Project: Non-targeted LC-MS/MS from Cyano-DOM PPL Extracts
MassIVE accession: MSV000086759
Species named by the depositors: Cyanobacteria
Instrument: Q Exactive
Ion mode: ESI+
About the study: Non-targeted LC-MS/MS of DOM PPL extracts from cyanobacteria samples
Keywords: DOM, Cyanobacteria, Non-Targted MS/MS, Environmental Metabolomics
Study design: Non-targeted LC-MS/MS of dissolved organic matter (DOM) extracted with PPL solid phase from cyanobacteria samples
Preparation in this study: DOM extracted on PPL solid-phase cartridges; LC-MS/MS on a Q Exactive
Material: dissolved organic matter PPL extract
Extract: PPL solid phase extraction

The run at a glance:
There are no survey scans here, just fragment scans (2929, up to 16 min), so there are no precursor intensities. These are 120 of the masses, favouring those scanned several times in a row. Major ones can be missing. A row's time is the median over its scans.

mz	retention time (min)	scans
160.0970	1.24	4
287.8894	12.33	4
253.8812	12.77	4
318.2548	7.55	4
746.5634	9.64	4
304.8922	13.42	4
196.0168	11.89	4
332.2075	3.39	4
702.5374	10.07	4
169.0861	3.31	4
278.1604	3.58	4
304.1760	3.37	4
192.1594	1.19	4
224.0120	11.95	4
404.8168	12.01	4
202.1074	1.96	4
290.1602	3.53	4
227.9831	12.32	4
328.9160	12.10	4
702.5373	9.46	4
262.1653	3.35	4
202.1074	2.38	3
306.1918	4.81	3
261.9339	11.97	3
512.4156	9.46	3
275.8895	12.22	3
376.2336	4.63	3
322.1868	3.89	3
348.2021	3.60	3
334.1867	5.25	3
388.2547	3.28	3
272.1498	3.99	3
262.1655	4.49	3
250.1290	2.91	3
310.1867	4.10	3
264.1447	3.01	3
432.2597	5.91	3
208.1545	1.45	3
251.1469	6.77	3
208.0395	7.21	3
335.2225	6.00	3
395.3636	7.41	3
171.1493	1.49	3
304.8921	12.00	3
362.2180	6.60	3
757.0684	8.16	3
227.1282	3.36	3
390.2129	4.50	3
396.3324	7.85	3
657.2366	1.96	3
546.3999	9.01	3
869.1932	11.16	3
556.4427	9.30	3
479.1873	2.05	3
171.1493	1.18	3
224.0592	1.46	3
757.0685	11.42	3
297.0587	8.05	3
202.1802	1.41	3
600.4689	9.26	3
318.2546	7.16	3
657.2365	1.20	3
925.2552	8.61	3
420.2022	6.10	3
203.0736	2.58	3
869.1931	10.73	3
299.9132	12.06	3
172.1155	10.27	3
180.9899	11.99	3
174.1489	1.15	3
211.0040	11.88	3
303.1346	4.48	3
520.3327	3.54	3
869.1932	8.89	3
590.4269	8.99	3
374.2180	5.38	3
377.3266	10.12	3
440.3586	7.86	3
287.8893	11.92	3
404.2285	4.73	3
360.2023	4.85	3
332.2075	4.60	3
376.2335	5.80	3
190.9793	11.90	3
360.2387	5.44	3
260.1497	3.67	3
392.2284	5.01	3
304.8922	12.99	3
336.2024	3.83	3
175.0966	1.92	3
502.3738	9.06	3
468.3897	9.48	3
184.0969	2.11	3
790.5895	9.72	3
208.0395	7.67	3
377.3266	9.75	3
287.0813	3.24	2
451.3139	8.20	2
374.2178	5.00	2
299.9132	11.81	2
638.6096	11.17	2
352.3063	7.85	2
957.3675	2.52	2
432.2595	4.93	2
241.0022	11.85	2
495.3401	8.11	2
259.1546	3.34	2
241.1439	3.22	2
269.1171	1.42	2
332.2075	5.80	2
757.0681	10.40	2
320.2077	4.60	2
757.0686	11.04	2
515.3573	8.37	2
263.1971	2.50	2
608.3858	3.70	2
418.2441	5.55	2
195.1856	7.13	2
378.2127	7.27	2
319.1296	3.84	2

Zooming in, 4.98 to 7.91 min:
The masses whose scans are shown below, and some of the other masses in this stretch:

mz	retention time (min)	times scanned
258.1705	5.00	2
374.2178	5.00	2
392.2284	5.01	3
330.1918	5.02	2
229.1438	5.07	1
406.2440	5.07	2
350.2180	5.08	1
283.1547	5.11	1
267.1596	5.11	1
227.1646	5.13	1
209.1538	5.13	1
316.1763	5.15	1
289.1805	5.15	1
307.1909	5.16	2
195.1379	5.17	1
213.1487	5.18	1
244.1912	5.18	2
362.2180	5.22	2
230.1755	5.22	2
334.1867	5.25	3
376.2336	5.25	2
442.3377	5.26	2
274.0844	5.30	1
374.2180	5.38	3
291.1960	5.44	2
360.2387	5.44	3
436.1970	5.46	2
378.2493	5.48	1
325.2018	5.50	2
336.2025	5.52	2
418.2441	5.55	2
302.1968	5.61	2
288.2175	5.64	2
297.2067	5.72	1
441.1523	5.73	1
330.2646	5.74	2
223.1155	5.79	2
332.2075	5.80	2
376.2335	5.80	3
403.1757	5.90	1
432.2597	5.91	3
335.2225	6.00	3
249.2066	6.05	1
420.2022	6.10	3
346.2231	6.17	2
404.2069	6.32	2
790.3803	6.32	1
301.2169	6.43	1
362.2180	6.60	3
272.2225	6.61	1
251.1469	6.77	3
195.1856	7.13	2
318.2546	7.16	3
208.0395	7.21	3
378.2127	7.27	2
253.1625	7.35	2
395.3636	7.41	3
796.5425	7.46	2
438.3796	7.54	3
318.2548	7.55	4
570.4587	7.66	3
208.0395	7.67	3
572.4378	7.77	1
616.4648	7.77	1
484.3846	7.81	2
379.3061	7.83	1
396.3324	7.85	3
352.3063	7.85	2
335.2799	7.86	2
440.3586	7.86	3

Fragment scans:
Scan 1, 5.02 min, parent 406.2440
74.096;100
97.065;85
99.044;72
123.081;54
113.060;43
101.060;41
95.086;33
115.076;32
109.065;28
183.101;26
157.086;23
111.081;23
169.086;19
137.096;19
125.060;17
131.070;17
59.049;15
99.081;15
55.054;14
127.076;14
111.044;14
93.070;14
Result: The ion is C19H36NO8+. Confidence 0.91.

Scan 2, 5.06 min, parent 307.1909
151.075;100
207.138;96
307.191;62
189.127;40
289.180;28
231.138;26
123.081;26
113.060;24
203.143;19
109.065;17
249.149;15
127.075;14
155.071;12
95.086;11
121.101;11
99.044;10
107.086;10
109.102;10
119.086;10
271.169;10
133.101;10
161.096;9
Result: Fragment formulas: 207.138 C13H19O2+, 189.127 C13H17O+, 151.075 C9H11O2+. The ion is C18H27O4+. Confidence 0.96.

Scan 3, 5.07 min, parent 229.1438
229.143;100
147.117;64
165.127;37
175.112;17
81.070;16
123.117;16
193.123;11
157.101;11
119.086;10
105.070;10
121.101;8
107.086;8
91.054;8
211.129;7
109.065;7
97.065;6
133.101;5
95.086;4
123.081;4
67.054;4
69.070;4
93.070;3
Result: C12H20O4, [M+H]+: FA 12:2;O2 or an isomer (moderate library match). The places of the oxygens and of any double bond are not determined.

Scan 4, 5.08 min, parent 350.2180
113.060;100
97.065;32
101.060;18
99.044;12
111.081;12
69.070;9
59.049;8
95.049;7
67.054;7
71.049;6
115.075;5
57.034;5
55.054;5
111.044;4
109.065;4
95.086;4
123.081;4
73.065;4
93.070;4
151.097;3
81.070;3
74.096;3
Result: Likely formula C16H28O7 ([M+NH4]+, ion C16H32NO7+). Confidence 0.99.

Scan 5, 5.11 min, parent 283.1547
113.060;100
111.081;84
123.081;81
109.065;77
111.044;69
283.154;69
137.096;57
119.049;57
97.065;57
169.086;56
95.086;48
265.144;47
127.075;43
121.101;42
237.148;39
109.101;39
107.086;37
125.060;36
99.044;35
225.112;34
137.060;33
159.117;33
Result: The ion is C15H23O5+. Confidence 1.00.

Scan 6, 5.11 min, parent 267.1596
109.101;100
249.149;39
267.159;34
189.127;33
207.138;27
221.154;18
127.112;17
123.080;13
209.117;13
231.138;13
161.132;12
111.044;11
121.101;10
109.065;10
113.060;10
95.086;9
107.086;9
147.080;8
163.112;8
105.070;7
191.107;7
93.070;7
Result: Fragments: 249.149 C15H21O3+, 189.127 C13H17O+, 109.101 C8H13+. The ion is C15H23O4+. Confidence 1.00.

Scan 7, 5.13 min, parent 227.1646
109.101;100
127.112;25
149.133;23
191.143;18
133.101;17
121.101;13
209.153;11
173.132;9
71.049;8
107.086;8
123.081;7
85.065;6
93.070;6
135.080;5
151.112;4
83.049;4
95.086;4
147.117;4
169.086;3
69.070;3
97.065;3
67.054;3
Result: Likely formula C13H22O3 ([M+H]+, ion C13H23O3+). Confidence 0.92.

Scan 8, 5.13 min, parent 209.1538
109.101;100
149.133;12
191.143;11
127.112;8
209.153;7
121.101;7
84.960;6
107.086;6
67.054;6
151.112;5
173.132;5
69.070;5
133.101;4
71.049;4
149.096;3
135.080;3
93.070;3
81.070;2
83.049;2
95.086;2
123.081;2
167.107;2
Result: Elutes with scan 7, and together they fit one molecule, C13H22O3, as [M+H]+ there and [M+H-H2O]+ here. The ion is then C13H21O2+.

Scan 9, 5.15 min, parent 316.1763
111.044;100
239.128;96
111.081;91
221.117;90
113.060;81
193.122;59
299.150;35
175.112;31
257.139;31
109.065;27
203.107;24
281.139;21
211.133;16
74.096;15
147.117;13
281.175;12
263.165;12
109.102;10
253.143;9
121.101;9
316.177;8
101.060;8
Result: The ion is C15H26NO6+. Confidence 1.00.

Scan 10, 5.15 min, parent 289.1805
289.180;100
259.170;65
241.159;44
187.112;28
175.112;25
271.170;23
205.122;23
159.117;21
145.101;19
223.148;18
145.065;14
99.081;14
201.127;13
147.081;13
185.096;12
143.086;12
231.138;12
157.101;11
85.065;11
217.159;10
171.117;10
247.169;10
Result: The ion is C18H25O3+. Confidence 1.00.

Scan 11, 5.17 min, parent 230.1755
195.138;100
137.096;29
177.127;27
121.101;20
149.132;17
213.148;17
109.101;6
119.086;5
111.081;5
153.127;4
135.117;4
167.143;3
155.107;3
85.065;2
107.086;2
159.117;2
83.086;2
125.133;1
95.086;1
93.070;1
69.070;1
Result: Fragment formulas: 213.148 C12H21O3+, 195.138 C12H19O2+, 177.127 C12H17O+, 149.132 C11H17+, 137.096 C9H13O+, 121.101 C9H13+. Level 3: related to the [M+NH4]+ ion of 2-((1S)-1-Hydroxypentyl)-4-methoxy-2,3-dihydropyran-6-one, CCCCC(O)C1CC(OC)=CC(=O)O1, with +CH2 -O (-1.9793 Da). So [M+NH4]+ of C12H20O3. The scaffold is a hypothesis.

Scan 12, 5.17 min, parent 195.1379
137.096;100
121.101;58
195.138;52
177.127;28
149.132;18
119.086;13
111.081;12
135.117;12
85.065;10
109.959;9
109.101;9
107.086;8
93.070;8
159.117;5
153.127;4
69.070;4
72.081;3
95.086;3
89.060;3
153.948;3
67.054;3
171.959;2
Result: Appears at about the same time as scan 11, and together they fit one molecule, C12H20O3, as [M+NH4]+ there and [M+H-H2O]+ here. The ion is then C12H19O2+.

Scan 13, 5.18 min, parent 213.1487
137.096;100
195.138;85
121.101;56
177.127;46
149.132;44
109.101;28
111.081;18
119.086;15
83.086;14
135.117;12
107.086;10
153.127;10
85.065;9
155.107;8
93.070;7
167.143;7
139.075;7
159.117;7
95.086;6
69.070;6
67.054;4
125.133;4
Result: Comes out with scan 11, and the two masses fit one molecule, C12H20O3, as [M+NH4]+ there and [M+H]+ here. So this ion is probably C12H21O3+.

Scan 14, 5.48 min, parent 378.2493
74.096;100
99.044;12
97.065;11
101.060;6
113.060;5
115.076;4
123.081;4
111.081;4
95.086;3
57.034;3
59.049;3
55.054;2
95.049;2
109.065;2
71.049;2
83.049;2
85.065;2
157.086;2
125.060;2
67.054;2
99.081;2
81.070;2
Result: Fragments: 101.060 C5H9O2+, 99.044 C5H7O2+, 97.065 C6H9O+. The ion is C18H36NO7+. Confidence 0.96.

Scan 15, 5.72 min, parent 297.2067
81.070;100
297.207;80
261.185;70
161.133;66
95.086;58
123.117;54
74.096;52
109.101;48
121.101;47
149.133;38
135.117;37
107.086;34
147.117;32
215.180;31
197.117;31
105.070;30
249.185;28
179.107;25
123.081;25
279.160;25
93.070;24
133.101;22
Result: Assigned ions: 261.185 C17H25O2+, 161.133 C12H17+, 123.117 C9H15+, 109.101 C8H13+, 95.086 C7H11+, 81.070 C6H9+. The ion is C17H29O4+. Confidence 0.95.

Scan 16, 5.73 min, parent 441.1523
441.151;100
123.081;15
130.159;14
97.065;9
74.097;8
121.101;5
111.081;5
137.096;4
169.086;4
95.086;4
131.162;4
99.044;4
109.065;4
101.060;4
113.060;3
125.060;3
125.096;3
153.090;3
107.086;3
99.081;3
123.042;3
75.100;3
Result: Likely formula C22H26O8 ([M+Na]+, ion C22H26NaO8+). Another ion of the same compound would help confirm this. Confidence 0.92.

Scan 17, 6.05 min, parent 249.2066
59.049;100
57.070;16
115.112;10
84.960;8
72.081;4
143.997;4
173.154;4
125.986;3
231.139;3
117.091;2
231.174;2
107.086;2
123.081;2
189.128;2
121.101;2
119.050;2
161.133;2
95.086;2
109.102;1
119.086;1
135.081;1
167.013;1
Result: Fragment formulas: 115.112 C7H15O+, 59.049 C3H7O+, 57.070 C4H9+. Likely formula C13H28O4 ([M+H]+, ion C13H29O4+). Confidence 0.96. Class: Organooxygen compounds.
Chance of each structure for C13H28O4 [M+H]+:
Tri(propylene glycol) butyl ether, CCCCOCC(C)OCC(C)OCC(C)O, p=11%
2-[2-(2-butoxypropoxy)propoxy]propan-1-ol, CCCCOC(C)COC(C)COC(C)CO, p=4%
3-[3-(3-butoxypropoxy)propoxy]propan-1-ol, CCCCOCCCOCCCOCCCO, p=3%
other, p=82%

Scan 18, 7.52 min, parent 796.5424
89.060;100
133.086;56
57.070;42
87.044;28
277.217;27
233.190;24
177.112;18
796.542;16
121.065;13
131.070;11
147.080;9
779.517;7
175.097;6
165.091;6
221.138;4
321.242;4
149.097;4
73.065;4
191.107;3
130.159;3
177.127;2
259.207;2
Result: Likely formula C40H74O14 ([M+NH4]+, ion C40H78NO14+). Confidence 0.98.
Chance of each structure for C40H74O14 [M+NH4]+:
Triton X-100.13, CC(C)(C)CC(C)(C)c1ccc(OCCOCCOCCOCCOCCOCCOCCOCCOCCOCCOCCOCCOCCO)cc1, p=48%
CCCCCCCCc1ccc(OCCOCCOCCOCCOCCOCCOCCOCCOCCOCCOCCOCCOCCO)cc1, p=15%
other, p=37%

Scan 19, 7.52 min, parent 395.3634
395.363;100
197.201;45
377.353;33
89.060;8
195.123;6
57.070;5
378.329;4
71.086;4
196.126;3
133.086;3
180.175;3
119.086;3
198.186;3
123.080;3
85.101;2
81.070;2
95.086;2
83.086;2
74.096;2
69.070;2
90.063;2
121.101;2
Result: Peaks explained: 377.353 C24H45N2O+, 197.201 C12H25N2+, 180.175 C12H22N+, 119.086 C9H11+, 71.086 C5H11+, 57.070 C4H9+. Best ion formula, uncertain: C24H47N2O2+. Confidence 0.78.

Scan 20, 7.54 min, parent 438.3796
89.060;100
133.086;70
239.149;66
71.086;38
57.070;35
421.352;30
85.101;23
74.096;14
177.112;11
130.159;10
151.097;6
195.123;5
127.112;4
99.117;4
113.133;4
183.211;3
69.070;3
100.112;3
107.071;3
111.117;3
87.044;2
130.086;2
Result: Likely formula C23H48O6 ([M+NH4]+, ion C23H52NO6+). Confidence 0.99.

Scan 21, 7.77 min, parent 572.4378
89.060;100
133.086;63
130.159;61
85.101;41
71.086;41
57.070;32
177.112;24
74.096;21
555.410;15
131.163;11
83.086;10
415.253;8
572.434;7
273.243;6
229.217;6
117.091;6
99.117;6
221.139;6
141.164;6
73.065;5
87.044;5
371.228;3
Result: The ion is C28H62NO10+. Confidence 1.00.

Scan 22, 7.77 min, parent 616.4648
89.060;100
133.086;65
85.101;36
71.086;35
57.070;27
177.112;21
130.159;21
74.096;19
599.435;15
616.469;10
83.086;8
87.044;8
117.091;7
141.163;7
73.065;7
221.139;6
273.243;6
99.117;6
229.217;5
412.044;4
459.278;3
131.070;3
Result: The ion is C30H66NO11+. Confidence 0.99. Class: Organooxygen compounds.

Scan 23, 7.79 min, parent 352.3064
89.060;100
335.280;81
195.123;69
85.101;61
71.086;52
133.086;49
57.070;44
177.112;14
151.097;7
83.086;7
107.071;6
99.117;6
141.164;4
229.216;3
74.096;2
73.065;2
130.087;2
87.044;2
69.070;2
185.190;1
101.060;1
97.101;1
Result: Likely formula C18H38O5 ([M+NH4]+, ion C18H42NO5+). Confidence 0.96.
Chance of each structure for C18H38O5 [M+NH4]+:
2-[2-[2-(2-decoxyethoxy)ethoxy]ethoxy]ethanol, CCCCCCCCCCOCCOCCOCCOCCO, p=37%
2-[2-[2-[2-(8-methylnonoxy)ethoxy]ethoxy]ethoxy]ethanol, CC(C)CCCCCCCOCCOCCOCCOCCO, p=5%
other, p=58%

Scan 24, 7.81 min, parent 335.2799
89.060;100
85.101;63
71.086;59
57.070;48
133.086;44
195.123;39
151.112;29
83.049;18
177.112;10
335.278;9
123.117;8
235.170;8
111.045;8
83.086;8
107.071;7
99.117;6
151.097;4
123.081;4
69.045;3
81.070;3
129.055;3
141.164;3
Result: Appears at about the same time as scan 23, and together they fit one molecule, C18H38O5, as [M+NH4]+ there and [M+H]+ here. So this ion is probably C18H39O5+.

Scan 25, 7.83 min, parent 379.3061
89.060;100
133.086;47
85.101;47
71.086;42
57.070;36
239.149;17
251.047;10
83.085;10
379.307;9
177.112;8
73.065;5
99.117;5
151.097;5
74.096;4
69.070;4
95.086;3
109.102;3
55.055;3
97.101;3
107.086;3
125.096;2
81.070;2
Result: The ion is C20H43O6+. Confidence 1.00.

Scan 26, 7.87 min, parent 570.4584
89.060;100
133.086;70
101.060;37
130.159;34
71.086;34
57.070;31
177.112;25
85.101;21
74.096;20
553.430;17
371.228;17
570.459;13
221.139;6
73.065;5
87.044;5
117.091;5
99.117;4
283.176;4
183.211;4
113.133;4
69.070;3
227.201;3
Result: Best ion formula, uncertain: C29H64NO9+. Confidence 0.66.

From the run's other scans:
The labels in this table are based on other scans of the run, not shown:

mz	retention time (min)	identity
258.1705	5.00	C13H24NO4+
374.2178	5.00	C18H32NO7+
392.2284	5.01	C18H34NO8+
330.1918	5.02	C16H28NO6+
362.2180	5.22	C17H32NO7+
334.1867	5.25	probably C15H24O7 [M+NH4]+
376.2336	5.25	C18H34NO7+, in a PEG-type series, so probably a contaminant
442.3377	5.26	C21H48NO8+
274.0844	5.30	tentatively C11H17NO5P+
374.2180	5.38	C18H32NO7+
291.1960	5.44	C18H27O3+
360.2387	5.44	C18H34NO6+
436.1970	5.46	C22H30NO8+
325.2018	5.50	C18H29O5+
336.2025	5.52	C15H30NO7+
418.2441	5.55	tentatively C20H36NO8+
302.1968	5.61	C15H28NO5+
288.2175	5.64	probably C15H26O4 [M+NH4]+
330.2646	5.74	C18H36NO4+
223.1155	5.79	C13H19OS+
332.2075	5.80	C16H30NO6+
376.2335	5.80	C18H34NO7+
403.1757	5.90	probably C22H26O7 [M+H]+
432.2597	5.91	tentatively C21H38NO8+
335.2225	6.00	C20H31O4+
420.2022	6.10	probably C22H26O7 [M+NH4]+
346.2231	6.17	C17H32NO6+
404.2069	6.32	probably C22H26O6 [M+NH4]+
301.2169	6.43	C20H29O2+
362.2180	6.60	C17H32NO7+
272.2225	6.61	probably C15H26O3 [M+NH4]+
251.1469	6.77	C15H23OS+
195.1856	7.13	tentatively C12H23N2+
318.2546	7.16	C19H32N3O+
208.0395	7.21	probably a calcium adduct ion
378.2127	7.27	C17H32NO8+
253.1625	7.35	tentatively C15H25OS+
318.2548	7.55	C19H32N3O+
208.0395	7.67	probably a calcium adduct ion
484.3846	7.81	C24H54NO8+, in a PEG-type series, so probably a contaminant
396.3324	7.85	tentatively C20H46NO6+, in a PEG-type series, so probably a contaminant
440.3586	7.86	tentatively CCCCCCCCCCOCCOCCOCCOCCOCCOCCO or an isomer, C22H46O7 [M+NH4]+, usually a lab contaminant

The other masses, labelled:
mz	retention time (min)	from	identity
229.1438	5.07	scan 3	tentatively FA 12:2;O2 or an isomer, C12H20O4 [M+H]+
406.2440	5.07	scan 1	C19H36NO8+
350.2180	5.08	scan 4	probably C16H28O7 [M+NH4]+
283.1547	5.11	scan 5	C15H23O5+
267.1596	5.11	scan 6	C15H23O4+
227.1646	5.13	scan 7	probably C13H22O3 [M+H]+
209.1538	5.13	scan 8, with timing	probably [M+H-H2O]+ of the molecule that gives 227.1646 (C13H22O3)
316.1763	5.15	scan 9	C15H26NO6+
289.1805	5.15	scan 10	C18H25O3+
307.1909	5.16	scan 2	C18H27O4+
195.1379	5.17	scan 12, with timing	probably [M+H-H2O]+ of the molecule that gives 213.1487 (C12H20O3)
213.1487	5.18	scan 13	probably C12H20O3 [M+H]+
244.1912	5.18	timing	probably [M+NH4]+ of the molecule that gives 227.1646 (C13H22O3)
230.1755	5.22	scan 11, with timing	probably [M+NH4]+ of the molecule that gives 213.1487 (C12H20O3)
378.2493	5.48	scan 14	C18H36NO7+
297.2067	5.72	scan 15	C17H29O4+
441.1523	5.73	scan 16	probably C22H26O8 [M+Na]+
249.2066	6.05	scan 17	probably C13H28O4 [M+H]+
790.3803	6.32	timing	probably [2M+NH4]+ of the molecule that gives 404.2069 (C22H26O6)
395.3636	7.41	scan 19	tentatively C24H47N2O2+
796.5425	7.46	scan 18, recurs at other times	probably C40H74O14 [M+NH4]+ (perhaps background, or a peak's tail)
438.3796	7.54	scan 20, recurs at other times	probably C23H48O6 [M+NH4]+ (perhaps background, or a peak's tail)
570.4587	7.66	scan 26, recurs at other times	tentatively C29H64NO9+ (perhaps background, or a peak's tail)
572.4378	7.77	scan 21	C28H62NO10+, in a PEG-type series, so probably a contaminant
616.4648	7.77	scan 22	C30H66NO11+, in a PEG-type series, so probably a contaminant
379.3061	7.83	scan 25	C20H43O6+
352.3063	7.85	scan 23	probably C18H38O5 [M+NH4]+, in a PEG-type series, so probably a contaminant
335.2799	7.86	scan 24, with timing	probably [M+H]+ of the molecule that gives 352.3063 (C18H38O5), in a PEG-type series, so probably a contaminant

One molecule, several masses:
- At 5.13 min, 3 masses probably come from one molecule, C13H22O3: 227.1646 [M+H]+, 244.1912 [M+NH4]+ and 209.1538 [M+H-H2O]+.
- At 5.18 min, 3 masses probably come from one molecule, C12H20O3: 213.1487 [M+H]+, 230.1755 [M+NH4]+ and 195.1379 [M+H-H2O]+.
- At 6.32 min, 2 masses probably come from one molecule, C22H26O6: 404.2069 [M+NH4]+ and 790.3803 [2M+NH4]+.
- At 7.85 min, 2 masses probably come from one molecule, C18H38O5, in a PEG-type series, so probably a contaminant: 352.3063 [M+NH4]+ and 335.2799 [M+H]+.